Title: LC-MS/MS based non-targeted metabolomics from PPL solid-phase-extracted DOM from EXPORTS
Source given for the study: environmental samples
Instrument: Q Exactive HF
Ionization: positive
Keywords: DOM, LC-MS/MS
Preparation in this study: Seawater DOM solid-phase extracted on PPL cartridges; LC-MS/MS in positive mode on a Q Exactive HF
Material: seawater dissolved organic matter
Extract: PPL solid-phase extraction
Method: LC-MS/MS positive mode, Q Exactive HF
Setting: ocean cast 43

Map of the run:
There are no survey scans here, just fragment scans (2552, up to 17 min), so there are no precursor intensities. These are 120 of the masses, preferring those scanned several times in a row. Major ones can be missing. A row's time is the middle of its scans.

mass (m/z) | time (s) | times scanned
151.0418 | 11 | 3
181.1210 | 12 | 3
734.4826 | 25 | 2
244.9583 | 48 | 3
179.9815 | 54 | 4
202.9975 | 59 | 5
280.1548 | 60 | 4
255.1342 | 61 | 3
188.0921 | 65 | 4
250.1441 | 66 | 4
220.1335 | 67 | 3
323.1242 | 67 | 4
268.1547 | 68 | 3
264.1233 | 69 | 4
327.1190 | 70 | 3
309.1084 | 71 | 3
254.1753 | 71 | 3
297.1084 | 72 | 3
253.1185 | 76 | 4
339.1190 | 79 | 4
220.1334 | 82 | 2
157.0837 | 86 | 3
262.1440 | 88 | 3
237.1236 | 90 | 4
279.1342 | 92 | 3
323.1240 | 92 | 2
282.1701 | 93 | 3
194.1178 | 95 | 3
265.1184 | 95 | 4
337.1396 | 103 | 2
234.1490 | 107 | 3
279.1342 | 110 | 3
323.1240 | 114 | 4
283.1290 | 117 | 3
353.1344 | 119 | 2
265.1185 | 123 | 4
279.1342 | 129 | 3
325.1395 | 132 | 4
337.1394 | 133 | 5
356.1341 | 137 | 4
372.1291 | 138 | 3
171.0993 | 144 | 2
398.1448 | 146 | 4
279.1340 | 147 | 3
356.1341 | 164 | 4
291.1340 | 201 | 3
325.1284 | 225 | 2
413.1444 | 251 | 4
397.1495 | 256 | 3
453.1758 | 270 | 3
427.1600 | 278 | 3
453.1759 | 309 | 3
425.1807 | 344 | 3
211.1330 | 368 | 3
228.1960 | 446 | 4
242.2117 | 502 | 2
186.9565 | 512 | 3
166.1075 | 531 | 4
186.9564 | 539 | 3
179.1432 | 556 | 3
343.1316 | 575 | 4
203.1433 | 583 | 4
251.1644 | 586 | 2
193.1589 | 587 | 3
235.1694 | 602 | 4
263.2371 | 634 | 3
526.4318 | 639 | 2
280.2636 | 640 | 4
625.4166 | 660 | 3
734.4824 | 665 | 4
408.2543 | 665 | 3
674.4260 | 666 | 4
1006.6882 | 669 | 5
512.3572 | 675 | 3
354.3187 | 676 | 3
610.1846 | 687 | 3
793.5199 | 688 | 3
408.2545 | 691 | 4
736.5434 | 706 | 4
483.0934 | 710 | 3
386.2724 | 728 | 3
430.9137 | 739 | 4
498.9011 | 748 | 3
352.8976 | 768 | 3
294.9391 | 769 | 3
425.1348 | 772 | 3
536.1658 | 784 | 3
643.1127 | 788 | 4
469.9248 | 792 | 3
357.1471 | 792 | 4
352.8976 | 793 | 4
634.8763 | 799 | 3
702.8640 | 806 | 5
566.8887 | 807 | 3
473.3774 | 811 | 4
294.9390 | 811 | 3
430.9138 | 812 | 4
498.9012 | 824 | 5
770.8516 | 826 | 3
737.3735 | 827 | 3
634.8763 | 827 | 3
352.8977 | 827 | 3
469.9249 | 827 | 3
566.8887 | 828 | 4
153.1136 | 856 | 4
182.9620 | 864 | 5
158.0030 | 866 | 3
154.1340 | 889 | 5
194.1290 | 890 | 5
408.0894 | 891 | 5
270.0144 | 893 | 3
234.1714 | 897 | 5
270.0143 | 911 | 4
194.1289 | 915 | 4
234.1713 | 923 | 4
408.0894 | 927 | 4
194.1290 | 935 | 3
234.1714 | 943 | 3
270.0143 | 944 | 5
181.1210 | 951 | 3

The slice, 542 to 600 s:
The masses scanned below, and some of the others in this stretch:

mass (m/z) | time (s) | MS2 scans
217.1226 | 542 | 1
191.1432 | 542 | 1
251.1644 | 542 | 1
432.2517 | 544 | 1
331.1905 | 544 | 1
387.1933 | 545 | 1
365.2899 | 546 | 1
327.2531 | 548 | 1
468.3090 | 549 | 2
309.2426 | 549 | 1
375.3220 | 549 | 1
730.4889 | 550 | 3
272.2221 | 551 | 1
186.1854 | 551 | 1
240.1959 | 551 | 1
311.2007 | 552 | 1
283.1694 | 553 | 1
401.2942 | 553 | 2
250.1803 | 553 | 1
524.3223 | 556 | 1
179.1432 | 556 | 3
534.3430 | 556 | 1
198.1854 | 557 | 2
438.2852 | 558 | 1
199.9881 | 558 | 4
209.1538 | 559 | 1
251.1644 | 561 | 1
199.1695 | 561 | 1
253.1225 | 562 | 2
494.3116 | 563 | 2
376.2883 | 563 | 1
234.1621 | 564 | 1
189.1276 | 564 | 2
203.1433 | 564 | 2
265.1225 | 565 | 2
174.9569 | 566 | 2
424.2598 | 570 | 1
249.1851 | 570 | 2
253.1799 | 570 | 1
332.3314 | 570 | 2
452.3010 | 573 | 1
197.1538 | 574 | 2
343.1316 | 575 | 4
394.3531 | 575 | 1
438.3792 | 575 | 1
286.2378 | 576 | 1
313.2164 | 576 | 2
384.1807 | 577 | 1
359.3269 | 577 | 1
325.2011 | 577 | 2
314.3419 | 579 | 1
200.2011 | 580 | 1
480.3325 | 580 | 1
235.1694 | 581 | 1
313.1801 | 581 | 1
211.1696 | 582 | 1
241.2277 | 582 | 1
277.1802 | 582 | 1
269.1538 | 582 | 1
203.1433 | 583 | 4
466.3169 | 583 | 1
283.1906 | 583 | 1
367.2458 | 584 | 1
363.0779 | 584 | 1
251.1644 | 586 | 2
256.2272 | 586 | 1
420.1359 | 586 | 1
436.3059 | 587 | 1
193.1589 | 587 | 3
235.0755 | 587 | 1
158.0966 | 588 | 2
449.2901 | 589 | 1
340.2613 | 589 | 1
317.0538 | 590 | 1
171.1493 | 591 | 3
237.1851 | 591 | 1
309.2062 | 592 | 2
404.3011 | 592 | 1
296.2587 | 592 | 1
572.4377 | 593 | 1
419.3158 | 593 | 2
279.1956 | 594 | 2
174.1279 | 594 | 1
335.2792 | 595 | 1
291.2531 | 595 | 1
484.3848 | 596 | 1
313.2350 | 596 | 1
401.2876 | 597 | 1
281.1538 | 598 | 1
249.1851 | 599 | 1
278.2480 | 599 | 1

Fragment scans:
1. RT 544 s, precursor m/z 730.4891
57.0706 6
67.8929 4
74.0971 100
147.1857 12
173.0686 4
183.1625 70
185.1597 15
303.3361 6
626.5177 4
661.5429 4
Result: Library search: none. Candidate ion formulas, none certain: C42H68NO9+, score 0.46. By mass alone: 74.0971 C4H12N+.

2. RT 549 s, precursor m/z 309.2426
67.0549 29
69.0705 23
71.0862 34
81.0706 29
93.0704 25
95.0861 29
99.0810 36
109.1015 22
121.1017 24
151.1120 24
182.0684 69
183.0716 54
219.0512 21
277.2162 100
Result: The ion is C19H33O3+. Estimated probability 0.99.
Assigned peaks:
- m/z 67.0549 C5H7+
- m/z 69.0705 C5H9+
- m/z 71.0862 C5H11+
- m/z 81.0706 C6H9+
- m/z 93.0704 C7H9+
- m/z 95.0861 C7H11+
- m/z 99.0810 C6H11O+
- m/z 109.1015 C8H13+
- m/z 121.1017 C9H13+ (C10H20O3 lost)
- m/z 151.1120 C10H15O+ (C9H18O2 lost)

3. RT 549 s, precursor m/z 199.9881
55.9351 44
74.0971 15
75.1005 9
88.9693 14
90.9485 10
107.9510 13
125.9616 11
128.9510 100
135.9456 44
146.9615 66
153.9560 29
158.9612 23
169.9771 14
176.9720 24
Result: Likely inorganic or metal-containing ion. Estimated probability 0.80.

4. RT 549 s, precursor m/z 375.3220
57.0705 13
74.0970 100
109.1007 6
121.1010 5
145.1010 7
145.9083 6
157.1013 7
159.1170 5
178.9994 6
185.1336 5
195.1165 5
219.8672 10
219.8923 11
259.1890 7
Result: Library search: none. Candidate ion formulas, none certain: C20H43N2O4+, score 0.46. By mass alone: 159.1170 C12H15+, 157.1013 C12H13+, 74.0970 C4H12N+, 57.0705 C4H9+.

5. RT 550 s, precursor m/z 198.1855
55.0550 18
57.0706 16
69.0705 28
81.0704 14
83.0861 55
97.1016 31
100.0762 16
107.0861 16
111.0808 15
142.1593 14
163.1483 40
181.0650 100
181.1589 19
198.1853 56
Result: The ion is C12H24NO+. Estimated probability 1.00.
Assigned peaks:
- m/z 55.0550 C4H7+ (C8H17NO lost)
- m/z 57.0706 C4H9+ (C8H15NO lost)
- m/z 69.0705 C5H9+ (C7H15NO lost)
- m/z 81.0704 C6H9+ (C6H15NO lost)
- m/z 83.0861 C6H11+ (C6H13NO lost)
- m/z 97.1016 C7H13+ (C5H11NO lost)
- m/z 100.0762 C5H10NO+ (C7H14 lost)
- m/z 107.0861 C8H11+
- m/z 111.0808 C7H11O+ (C5H13N lost)
- m/z 142.1593 C9H20N+ (C3H4O lost)
- m/z 163.1483 C12H19+ (H2O + NH3 lost)
- m/z 181.1589 C12H21O+ (NH3 lost)
- m/z 198.1853 C12H24NO+ (precursor)

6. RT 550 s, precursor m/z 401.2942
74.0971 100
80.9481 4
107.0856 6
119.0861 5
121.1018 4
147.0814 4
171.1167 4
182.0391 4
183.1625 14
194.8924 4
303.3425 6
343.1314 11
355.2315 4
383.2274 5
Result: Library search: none. No confident formula. By mass alone: 107.0856 C8H11+, 74.0971 C4H12N+.

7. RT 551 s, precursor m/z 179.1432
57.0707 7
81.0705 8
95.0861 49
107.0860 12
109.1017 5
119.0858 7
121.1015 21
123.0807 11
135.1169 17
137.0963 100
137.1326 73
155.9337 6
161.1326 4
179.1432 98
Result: Likely formula C12H18O ([M+H]+, ion C12H19O+). Estimated probability 0.75.
Assigned peaks:
- m/z 57.0707 C4H9+ (C8H10O lost)
- m/z 81.0705 C6H9+ (C6H10O lost)
- m/z 95.0861 C7H11+ (C5H8O lost)
- m/z 107.0860 C8H11+ (C4H8O lost)
- m/z 109.1017 C8H13+ (C4H6O lost)
- m/z 119.0858 C9H11+ (C3H8O lost)
- m/z 121.1015 C9H13+ (C3H6O lost)
- m/z 123.0807 C8H11O+ (C4H8 lost)
- m/z 135.1169 C10H15+ (C2H4O lost)
- m/z 137.0963 C9H13O+ (C3H6 lost)
- m/z 137.1326 C10H17+ (C2H2O lost)
- m/z 161.1326 C12H17+ (H2O lost)
- m/z 179.1432 C12H19O+ (precursor)

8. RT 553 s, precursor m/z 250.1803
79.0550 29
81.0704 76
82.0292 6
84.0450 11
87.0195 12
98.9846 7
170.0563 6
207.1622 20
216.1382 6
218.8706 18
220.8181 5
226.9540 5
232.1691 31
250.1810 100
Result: Likely formula C15H23NO2 ([M+H]+, ion C15H24NO2+). Estimated probability 0.79.
Assigned peaks:
- m/z 79.0550 C6H7+ (C9H17NO2 lost)
- m/z 81.0704 C6H9+ (C9H15NO2 lost)
- m/z 82.0292 C4H4NO+ (C11H20O lost)
- m/z 84.0450 C4H6NO+ (C11H18O lost)
- m/z 207.1622 C13H21NO+•
- m/z 216.1382 C14H18NO+
- m/z 250.1810 C15H24NO2+ (precursor)

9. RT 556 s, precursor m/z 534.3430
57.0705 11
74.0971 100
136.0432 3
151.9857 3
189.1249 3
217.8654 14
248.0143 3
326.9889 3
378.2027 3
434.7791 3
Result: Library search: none. No confident formula. By mass alone: 74.0971 C4H12N+, 57.0705 C4H9+.

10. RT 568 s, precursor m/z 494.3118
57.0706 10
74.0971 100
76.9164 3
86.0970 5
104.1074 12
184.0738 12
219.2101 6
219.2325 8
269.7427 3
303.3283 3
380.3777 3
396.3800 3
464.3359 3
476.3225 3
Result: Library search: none. Candidate ion formulas, none certain: C27H44NO7+, score 0.53. Under C27H44NO7+: peaks explained: 104.1074 C5H14NO+, 86.0970 C5H12N+, 74.0971 C4H12N+, 57.0706 C4H9+.

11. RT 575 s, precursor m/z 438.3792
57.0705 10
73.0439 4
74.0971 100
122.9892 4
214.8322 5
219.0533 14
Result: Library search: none. No confident formula. By mass alone: 74.0971 C4H12N+, 57.0705 C4H9+.

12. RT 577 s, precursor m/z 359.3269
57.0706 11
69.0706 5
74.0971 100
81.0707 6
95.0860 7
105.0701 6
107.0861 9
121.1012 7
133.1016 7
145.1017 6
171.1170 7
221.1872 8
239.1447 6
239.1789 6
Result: Ion formula probably C20H43N2O3+. This spectrum alone may not be enough to confirm it. Estimated probability 0.66.
Assigned peaks:
- m/z 57.0706 C4H9+
- m/z 69.0706 C5H9+
- m/z 74.0971 C4H12N+
- m/z 81.0707 C6H9+
- m/z 95.0860 C7H11+
- m/z 105.0701 C8H9+
- m/z 107.0861 C8H11+
- m/z 121.1012 C9H13+
- m/z 133.1016 C10H13+
- m/z 145.1017 C11H13+
- m/z 171.1170 C13H15+
- m/z 221.1872 C10H25N2O3+ (C10H18 lost)

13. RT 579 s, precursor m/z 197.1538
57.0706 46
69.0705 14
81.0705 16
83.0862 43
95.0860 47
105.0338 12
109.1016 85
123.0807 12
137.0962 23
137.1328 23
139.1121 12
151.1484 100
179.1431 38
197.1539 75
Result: Likely formula C12H20O2 ([M+H]+, ion C12H21O2+). Estimated probability 0.80.
Assigned peaks:
- m/z 57.0706 C4H9+ (C8H12O2 lost)
- m/z 69.0705 C5H9+ (C7H12O2 lost)
- m/z 81.0705 C6H9+ (C6H12O2 lost)
- m/z 83.0862 C6H11+ (C6H10O2 lost)
- m/z 95.0860 C7H11+ (C5H10O2 lost)
- m/z 109.1016 C8H13+ (C4H8O2 lost)
- m/z 123.0807 C8H11O+ (C4H10O lost)
- m/z 137.0962 C9H13O+ (C3H8O lost)
- m/z 137.1328 C10H17+ (C2H4O2 lost)
- m/z 139.1121 C9H15O+ (C3H6O lost)
- m/z 151.1484 C11H19+ (CH2O2 lost)
- m/z 179.1431 C12H19O+ (H2O lost)
- m/z 197.1539 C12H21O2+ (precursor)

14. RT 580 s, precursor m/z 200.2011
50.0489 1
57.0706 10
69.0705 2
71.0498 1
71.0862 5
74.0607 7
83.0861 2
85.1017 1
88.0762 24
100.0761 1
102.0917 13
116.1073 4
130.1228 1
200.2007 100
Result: Likely Dodecanamide, CCCCCCCCCCCC(N)=O or a close isomer (C12H25NO, [M+H]+). Estimated probability 0.76.
Assigned peaks:
- m/z 57.0706 C4H9+ (C8H17NO lost)
- m/z 69.0705 C5H9+ (C7H17NO lost)
- m/z 71.0498 C4H7O+ (C8H19N lost)
- m/z 71.0862 C5H11+ (C7H15NO lost)
- m/z 74.0607 C3H8NO+ (C9H18 lost)
- m/z 83.0861 C6H11+ (C6H15NO lost)
- m/z 85.1017 C6H13+ (C6H13NO lost)
- m/z 88.0762 C4H10NO+ (C8H16 lost)
- m/z 100.0761 C5H10NO+ (C7H16 lost)
- m/z 102.0917 C5H12NO+ (C7H14 lost)
- m/z 116.1073 C6H14NO+ (C6H12 lost)
- m/z 130.1228 C7H16NO+ (C5H10 lost)
- m/z 200.2007 C12H26NO+ (precursor)

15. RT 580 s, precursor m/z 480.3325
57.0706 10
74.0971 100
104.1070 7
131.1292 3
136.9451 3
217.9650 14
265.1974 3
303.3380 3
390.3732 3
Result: Ion formula probably C27H46NO6+. This ion alone may not settle the call. Estimated probability 0.82.
Assigned peaks:
- m/z 57.0706 C4H9+
- m/z 74.0971 C4H12N+
- m/z 104.1070 C5H14NO+

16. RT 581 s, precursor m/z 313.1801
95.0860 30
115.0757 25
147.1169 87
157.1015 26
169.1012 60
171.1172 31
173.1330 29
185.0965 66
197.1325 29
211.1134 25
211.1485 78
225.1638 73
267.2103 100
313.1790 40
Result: The ion is C20H25O3+. Estimated probability 0.99.
Assigned peaks:
- m/z 95.0860 C7H11+
- m/z 115.0757 C6H11O2+ (C14H14O lost)
- m/z 147.1169 C11H15+ (C9H10O3 lost)
- m/z 157.1015 C12H13+ (C8H12O3 lost)
- m/z 169.1012 C13H13+ (C7H12O3 lost)
- m/z 171.1172 C13H15+ (C7H10O3 lost)
- m/z 173.1330 C13H17+ (C7H8O3 lost)
- m/z 185.0965 C13H13O+ (C7H12O2 lost)
- m/z 197.1325 C15H17+ (C5H8O3 lost)
- m/z 211.1134 C15H15O+ (C5H10O2 lost)
- m/z 211.1485 C16H19+ (C4H6O3 lost)
- m/z 225.1638 C17H21+ (C3H4O3 lost)
- m/z 313.1790 C20H25O3+ (precursor)

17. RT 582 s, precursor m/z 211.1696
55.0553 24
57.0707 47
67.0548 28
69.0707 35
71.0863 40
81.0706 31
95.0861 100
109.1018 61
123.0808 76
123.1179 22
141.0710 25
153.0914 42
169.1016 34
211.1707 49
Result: Likely formula C13H22O2 ([M+H]+, ion C13H23O2+). Estimated probability 0.85.
Assigned peaks:
- m/z 55.0553 C4H7+ (C9H16O2 lost)
- m/z 57.0707 C4H9+ (C9H14O2 lost)
- m/z 67.0548 C5H7+ (C8H16O2 lost)
- m/z 69.0707 C5H9+ (C8H14O2 lost)
- m/z 71.0863 C5H11+ (C8H12O2 lost)
- m/z 81.0706 C6H9+ (C7H14O2 lost)
- m/z 95.0861 C7H11+ (C6H12O2 lost)
- m/z 109.1018 C8H13+ (C5H10O2 lost)
- m/z 123.0808 C8H11O+ (C5H12O lost)
- m/z 123.1179 C9H15+ (C4H8O2 lost)
- m/z 153.0914 C9H13O2+ (C4H10 lost)
- m/z 211.1707 C13H23O2+ (precursor)

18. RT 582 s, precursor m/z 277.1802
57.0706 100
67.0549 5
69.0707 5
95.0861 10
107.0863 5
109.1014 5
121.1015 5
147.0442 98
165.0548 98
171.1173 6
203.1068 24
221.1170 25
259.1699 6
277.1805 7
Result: Tentatively 3,5-Di-tert-butyl-4-hydroxycinnamic acid, (E)-, CC(C)(C)c1cc(C=CC(=O)O)cc(C(C)(C)C)c1O (C17H24O3, [M+H]+). Estimated probability 0.69.
Assigned peaks:
- m/z 57.0706 C4H9+
- m/z 67.0549 C5H7+
- m/z 69.0707 C5H9+
- m/z 95.0861 C7H11+ (C10H14O3 lost)
- m/z 107.0863 C8H11+ (C9H14O3 lost)
- m/z 109.1014 C8H13+ (C9H12O3 lost)
- m/z 121.1015 C9H13+ (C8H12O3 lost)
- m/z 147.0442 C9H7O2+ (C8H18O lost)
- m/z 165.0548 C9H9O3+ (C8H16 lost)
- m/z 171.1173 C13H15+ (C4H10O3 lost)
- m/z 203.1068 C13H15O2+ (C4H10O lost)
- m/z 259.1699 C17H23O2+ (H2O lost)
- m/z 277.1805 C17H25O3+ (precursor)
Ranked candidates for C17H24O3 [M+H]+:
- 3,5-Di-tert-butyl-4-hydroxycinnamic acid, (E)-, CC(C)(C)c1cc(C=CC(=O)O)cc(C(C)(C)C)c1O, p=0.69
- 6,8-ditert-butyl-2-hydroxy-2,3-dihydrochromen-4-one, CC(C)(C)c1cc2c(c(C(C)(C)C)c1)OC(O)CC2=O, p=0.04
- other, p=0.27

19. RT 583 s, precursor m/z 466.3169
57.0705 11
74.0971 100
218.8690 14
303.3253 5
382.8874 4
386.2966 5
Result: Ion formula probably C26H44NO6+. This ion alone may not settle the call. Estimated probability 0.89.
Assigned peaks:
- m/z 57.0705 C4H9+

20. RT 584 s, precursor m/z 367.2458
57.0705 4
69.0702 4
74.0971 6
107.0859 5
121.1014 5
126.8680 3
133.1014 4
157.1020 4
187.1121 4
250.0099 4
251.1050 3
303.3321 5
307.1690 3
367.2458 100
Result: Ion formula probably C19H36NaO5+. This ion alone may not settle the call.

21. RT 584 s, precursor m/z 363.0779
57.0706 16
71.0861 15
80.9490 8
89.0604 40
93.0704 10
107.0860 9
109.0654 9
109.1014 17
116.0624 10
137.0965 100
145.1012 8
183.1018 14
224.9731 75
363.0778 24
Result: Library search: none. No confident formula. By mass alone: 137.0965 C9H13O+, 109.1014 C8H13+, 109.0654 C7H9O+, 107.0860 C8H11+, 93.0704 C7H9+, 89.0604 C4H9O2+, 71.0861 C5H11+, 57.0706 C4H9+.

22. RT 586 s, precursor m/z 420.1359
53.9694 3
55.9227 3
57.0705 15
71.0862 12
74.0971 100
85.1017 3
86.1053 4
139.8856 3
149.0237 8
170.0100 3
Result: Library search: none. Candidate ion formulas, none certain: C14H30NO9S2+, score 0.08. By mass alone: 74.0971 C4H12N+, 71.0862 C5H11+, 57.0705 C4H9+.

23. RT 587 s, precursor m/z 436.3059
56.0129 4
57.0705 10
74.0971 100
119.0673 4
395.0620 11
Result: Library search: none. Candidate ion formulas, none certain: C25H42NO5+, score 0.81. Under C25H42NO5+: fragments: 74.0971 C4H12N+, 57.0705 C4H9+.

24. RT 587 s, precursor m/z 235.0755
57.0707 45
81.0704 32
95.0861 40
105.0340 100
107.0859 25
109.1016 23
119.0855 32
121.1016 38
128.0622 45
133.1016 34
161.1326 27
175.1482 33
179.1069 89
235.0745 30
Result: Ion formula probably C16H11O2+. This spectrum alone may not be enough to confirm it.

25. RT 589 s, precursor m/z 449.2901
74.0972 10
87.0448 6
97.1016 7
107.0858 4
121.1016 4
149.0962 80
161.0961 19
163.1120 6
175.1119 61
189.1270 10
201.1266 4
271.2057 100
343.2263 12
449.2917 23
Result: Likely formula C26H40O6 ([M+H]+, ion C26H41O6+). Estimated probability 0.88.
Assigned peaks:
- m/z 87.0448 C4H7O2+
- m/z 97.1016 C7H13+
- m/z 121.1016 C9H13+
- m/z 149.0962 C10H13O+
- m/z 161.0961 C11H13O+
- m/z 163.1120 C11H15O+
- m/z 175.1119 C12H15O+
- m/z 271.2057 C19H27O+ (C7H14O5 lost)
- m/z 449.2917 C26H41O6+ (precursor)

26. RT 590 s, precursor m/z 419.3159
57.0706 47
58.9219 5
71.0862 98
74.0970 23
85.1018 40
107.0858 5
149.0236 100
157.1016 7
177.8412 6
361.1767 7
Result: Likely formula C26H42O4 ([M+H]+, ion C26H43O4+). Estimated probability 0.96.
Assigned peaks:
- m/z 57.0706 C4H9+
- m/z 71.0862 C5H11+
- m/z 85.1018 C6H13+
- m/z 107.0858 C8H11+
- m/z 149.0236 C8H5O3+
- m/z 157.1016 C12H13+

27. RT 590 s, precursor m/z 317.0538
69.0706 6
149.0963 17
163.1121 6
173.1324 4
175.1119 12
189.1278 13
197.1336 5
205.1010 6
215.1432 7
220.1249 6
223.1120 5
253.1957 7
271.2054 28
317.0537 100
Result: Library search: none. No confident formula. By mass alone: 69.0706 C5H9+.

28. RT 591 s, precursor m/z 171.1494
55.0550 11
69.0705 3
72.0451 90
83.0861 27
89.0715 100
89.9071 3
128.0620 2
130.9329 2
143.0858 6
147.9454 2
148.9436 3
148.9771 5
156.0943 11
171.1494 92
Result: Likely formula C9H18N2O ([M+H]+, ion C9H19N2O+). Estimated probability 0.89.
Assigned peaks:
- m/z 55.0550 C4H7+ (C5H12N2O lost)
- m/z 72.0451 C3H6NO+ (C6H13N lost)
- m/z 83.0861 C6H11+ (C3H8N2O lost)
- m/z 89.0715 C3H9N2O+ (C6H10 lost)
- m/z 171.1494 C9H19N2O+ (precursor)
Ranked candidates for C9H18N2O [M+H]+:
- 3-Cyclohexyl-1,1-dimethylurea, CN(C)C(=O)NC1CCCCC1, p=0.14
- other, p=0.86

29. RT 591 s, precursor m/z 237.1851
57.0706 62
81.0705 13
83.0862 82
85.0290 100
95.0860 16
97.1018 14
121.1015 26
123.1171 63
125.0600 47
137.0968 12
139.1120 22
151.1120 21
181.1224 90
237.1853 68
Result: Likely formula C15H24O2 ([M+H]+, ion C15H25O2+). Estimated probability 0.77.
Assigned peaks:
- m/z 57.0706 C4H9+ (C11H16O2 lost)
- m/z 81.0705 C6H9+ (C9H16O2 lost)
- m/z 83.0862 C6H11+ (C9H14O2 lost)
- m/z 85.0290 C4H5O2+ (C11H20 lost)
- m/z 95.0860 C7H11+ (C8H14O2 lost)
- m/z 97.1018 C7H13+ (C8H12O2 lost)
- m/z 121.1015 C9H13+ (C6H12O2 lost)
- m/z 123.1171 C9H15+ (C6H10O2 lost)
- m/z 125.0600 C7H9O2+ (C8H16 lost)
- m/z 137.0968 C9H13O+ (C6H12O lost)
- m/z 139.1120 C9H15O+ (C6H10O lost)
- m/z 151.1120 C10H15O+ (C5H10O lost)
- m/z 181.1224 C11H17O2+ (C4H8 lost)
- m/z 237.1853 C15H25O2+ (precursor)

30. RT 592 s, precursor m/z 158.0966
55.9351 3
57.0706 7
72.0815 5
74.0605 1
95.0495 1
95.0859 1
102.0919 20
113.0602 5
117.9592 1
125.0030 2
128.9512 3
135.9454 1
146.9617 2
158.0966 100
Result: Ion formula probably C11H12N+. May be an in-source fragment.

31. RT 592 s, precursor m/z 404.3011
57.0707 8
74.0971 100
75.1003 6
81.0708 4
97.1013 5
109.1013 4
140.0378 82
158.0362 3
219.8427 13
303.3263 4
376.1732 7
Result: Ion formula probably C21H42NO6+. Estimated probability 0.54.
Assigned peaks:
- m/z 57.0707 C4H9+
- m/z 74.0971 C4H12N+
- m/z 81.0708 C6H9+
- m/z 97.1013 C7H13+
- m/z 109.1013 C8H13+

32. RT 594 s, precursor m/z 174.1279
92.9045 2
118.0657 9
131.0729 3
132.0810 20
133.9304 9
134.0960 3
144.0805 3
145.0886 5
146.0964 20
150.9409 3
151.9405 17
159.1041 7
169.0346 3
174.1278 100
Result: [M+H]+ of C12H15N, probably 2,2,4-Trimethyl-1,2-dihydroquinoline, CC1=CC(C)(C)Nc2ccccc21. Estimated probability 0.79.
Assigned peaks:
- m/z 118.0657 C8H8N+ (C4H8 lost)
- m/z 131.0729 C9H9N+•
- m/z 132.0810 C9H10N+ (C3H6 lost)
- m/z 134.0960 C9H12N+ (C3H4 lost)
- m/z 144.0805 C10H10N+ (C2H6 lost)
- m/z 145.0886 C10H11N+•
- m/z 146.0964 C10H12N+ (C2H4 lost)
- m/z 159.1041 C11H13N+•
- m/z 174.1278 C12H16N+ (precursor)
Ranked candidates for C12H15N [M+H]+:
- 2,2,4-Trimethyl-1,2-dihydroquinoline, CC1=CC(C)(C)Nc2ccccc21, p=0.79
- other, p=0.21

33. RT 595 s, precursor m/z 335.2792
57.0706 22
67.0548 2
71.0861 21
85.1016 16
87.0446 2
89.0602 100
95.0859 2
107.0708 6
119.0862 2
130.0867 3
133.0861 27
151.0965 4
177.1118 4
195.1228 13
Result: [M+H]+ of C18H38O5; a weak lead is 2-[2-[2-(2-decoxyethoxy)ethoxy]ethoxy]ethanol, CCCCCCCCCCOCCOCCOCCOCCO or something close to it. Estimated probability 0.69. Likely class: Organooxygen compounds.
Assigned peaks:
- m/z 57.0706 C4H9+
- m/z 71.0861 C5H11+
- m/z 85.1016 C6H13+
- m/z 107.0708 C4H11O3+
- m/z 151.0965 C6H15O4+ (C12H24O lost)
- m/z 195.1228 C8H19O5+ (C10H20 lost)

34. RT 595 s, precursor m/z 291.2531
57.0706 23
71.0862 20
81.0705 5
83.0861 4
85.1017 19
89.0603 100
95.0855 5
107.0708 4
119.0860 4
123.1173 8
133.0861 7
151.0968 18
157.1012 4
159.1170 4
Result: [M+H]+ of C16H34O4; a weak lead is 2-[2-(2-decoxyethoxy)ethoxy]ethanol, CCCCCCCCCCOCCOCCOCCO or something close to it. Estimated probability 0.51.
Assigned peaks:
- m/z 57.0706 C4H9+
- m/z 71.0862 C5H11+
- m/z 81.0705 C6H9+
- m/z 85.1017 C6H13+
- m/z 95.0855 C7H11+
- m/z 123.1173 C9H15+
- m/z 151.0968 C6H15O4+ (C10H20 lost)

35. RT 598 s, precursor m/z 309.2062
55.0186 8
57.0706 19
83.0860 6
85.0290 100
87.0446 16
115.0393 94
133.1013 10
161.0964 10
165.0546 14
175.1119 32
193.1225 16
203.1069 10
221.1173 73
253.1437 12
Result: Likely formula C18H28O4 ([M+H]+, ion C18H29O4+). Estimated probability 0.84.
Assigned peaks:
- m/z 55.0186 C3H3O+
- m/z 57.0706 C4H9+
- m/z 83.0860 C6H11+
- m/z 85.0290 C4H5O2+
- m/z 87.0446 C4H7O2+
- m/z 115.0393 C5H7O3+ (C13H22O lost)
- m/z 133.1013 C10H13+ (C8H16O4 lost)
- m/z 161.0964 C11H13O+ (C7H16O3 lost)
- m/z 165.0546 C9H9O3+ (C9H20O lost)
- m/z 175.1119 C12H15O+ (C6H14O3 lost)
- m/z 193.1225 C12H17O2+ (C6H12O2 lost)
- m/z 221.1173 C13H17O3+ (C5H12O lost)
- m/z 253.1437 C14H21O4+ (C4H8 lost)

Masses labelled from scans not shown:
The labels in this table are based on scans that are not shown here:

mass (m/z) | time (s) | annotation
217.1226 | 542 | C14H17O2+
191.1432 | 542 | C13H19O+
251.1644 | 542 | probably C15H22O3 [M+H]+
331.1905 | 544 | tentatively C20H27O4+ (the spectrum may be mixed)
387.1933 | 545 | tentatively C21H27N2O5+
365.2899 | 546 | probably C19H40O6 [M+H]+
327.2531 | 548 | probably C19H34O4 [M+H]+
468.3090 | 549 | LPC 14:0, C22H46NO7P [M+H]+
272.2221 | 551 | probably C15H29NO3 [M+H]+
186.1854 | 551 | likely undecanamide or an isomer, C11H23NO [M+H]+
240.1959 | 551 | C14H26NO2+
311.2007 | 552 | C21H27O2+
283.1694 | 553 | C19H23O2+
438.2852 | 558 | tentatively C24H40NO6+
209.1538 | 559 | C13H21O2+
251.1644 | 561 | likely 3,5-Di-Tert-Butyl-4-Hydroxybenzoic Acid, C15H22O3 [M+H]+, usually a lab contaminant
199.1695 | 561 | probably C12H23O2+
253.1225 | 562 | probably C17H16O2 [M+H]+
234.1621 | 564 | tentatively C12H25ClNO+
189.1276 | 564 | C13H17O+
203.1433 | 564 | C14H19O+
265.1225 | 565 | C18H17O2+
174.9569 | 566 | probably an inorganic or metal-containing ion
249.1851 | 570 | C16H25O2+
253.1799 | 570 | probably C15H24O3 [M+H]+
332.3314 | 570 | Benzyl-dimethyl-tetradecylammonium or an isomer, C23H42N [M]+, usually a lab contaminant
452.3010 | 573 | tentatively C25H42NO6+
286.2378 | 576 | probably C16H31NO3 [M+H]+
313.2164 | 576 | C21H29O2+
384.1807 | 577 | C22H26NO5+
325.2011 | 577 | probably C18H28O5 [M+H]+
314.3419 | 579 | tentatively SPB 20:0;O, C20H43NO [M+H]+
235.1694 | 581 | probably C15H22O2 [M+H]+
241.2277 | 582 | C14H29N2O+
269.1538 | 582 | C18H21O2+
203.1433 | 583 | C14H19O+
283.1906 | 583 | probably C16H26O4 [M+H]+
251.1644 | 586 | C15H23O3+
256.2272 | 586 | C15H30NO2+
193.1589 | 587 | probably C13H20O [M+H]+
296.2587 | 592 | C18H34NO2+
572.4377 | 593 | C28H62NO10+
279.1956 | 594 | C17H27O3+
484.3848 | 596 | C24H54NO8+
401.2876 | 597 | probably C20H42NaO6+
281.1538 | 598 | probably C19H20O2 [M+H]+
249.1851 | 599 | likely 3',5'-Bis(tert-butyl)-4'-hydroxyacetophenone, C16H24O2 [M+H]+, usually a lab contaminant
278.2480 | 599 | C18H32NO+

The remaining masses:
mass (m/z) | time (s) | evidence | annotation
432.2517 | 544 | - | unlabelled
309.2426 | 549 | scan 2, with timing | probably [M+H-H2O]+ of the molecule that gives 327.2531 (C19H34O4)
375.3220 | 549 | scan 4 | unlabelled
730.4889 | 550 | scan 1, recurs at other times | unlabelled (perhaps background, or a peak's tail)
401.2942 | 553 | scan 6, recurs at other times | unlabelled (perhaps background, or a peak's tail)
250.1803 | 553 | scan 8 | probably C15H23NO2 [M+H]+
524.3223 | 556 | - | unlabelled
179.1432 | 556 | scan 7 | probably C12H18O [M+H]+
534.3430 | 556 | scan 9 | unlabelled
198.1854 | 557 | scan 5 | C12H24NO+
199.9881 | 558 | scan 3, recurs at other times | probably an inorganic or metal-containing ion (perhaps background, or a peak's tail)
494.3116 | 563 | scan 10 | unlabelled
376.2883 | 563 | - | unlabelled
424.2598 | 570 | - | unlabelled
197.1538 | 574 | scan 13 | probably C12H20O2 [M+H]+
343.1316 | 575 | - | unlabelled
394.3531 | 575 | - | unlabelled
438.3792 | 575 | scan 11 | unlabelled
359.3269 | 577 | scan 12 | tentatively C20H43N2O3+
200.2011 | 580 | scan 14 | likely Dodecanamide or an isomer, C12H25NO [M+H]+, usually a lab contaminant
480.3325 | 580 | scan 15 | tentatively C27H46NO6+
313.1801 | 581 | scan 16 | C20H25O3+
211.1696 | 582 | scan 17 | probably C13H22O2 [M+H]+
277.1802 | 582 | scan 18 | tentatively 3,5-Di-tert-butyl-4-hydroxycinnamic acid, (E)-, C17H24O3 [M+H]+, usually a lab contaminant
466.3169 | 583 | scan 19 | tentatively C26H44NO6+
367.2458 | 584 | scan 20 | tentatively C19H36NaO5+
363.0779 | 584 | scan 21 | unlabelled
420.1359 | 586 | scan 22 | unlabelled
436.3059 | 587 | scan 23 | unlabelled
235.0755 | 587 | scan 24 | tentatively C16H11O2+
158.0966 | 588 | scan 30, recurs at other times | tentatively C11H12N+ (perhaps background, or a peak's tail)
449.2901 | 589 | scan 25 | probably C26H40O6 [M+H]+
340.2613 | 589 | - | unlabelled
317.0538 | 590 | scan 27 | unlabelled
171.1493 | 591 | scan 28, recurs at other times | probably C9H18N2O [M+H]+ (perhaps background, or a peak's tail)
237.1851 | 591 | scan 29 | probably C15H24O2 [M+H]+
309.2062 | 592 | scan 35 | probably C18H28O4 [M+H]+
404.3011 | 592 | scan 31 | tentatively C21H42NO6+
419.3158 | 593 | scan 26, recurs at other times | probably C26H42O4 [M+H]+ (perhaps background, or a peak's tail)
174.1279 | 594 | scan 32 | likely 2,2,4-Trimethyl-1,2-dihydroquinoline, C12H15N [M+H]+, usually a lab contaminant
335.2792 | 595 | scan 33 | tentatively 2-[2-[2-(2-decoxyethoxy)ethoxy]ethoxy]ethanol or an isomer, C18H38O5 [M+H]+, usually a lab contaminant
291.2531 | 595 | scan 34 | tentatively 2-[2-(2-decoxyethoxy)ethoxy]ethanol or an isomer, C16H34O4 [M+H]+, usually a lab contaminant
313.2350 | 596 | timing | probably [M+Na]+ of the molecule that gives 291.2531 (tentatively 2-[2-(2-decoxyethoxy)ethoxy]ethanol or an isomer), usually a lab contaminant

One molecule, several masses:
- At 548 s, 2 masses probably come from one molecule, C19H34O4: 327.2531 [M+H]+ and 309.2426 [M+H-H2O]+.
- At 595 s, 2 masses probably come from one molecule, tentatively 2-[2-(2-decoxyethoxy)ethoxy]ethanol or an isomer (C16H34O4), usually a lab contaminant: 291.2531 [M+H]+ and 313.2350 [M+Na]+.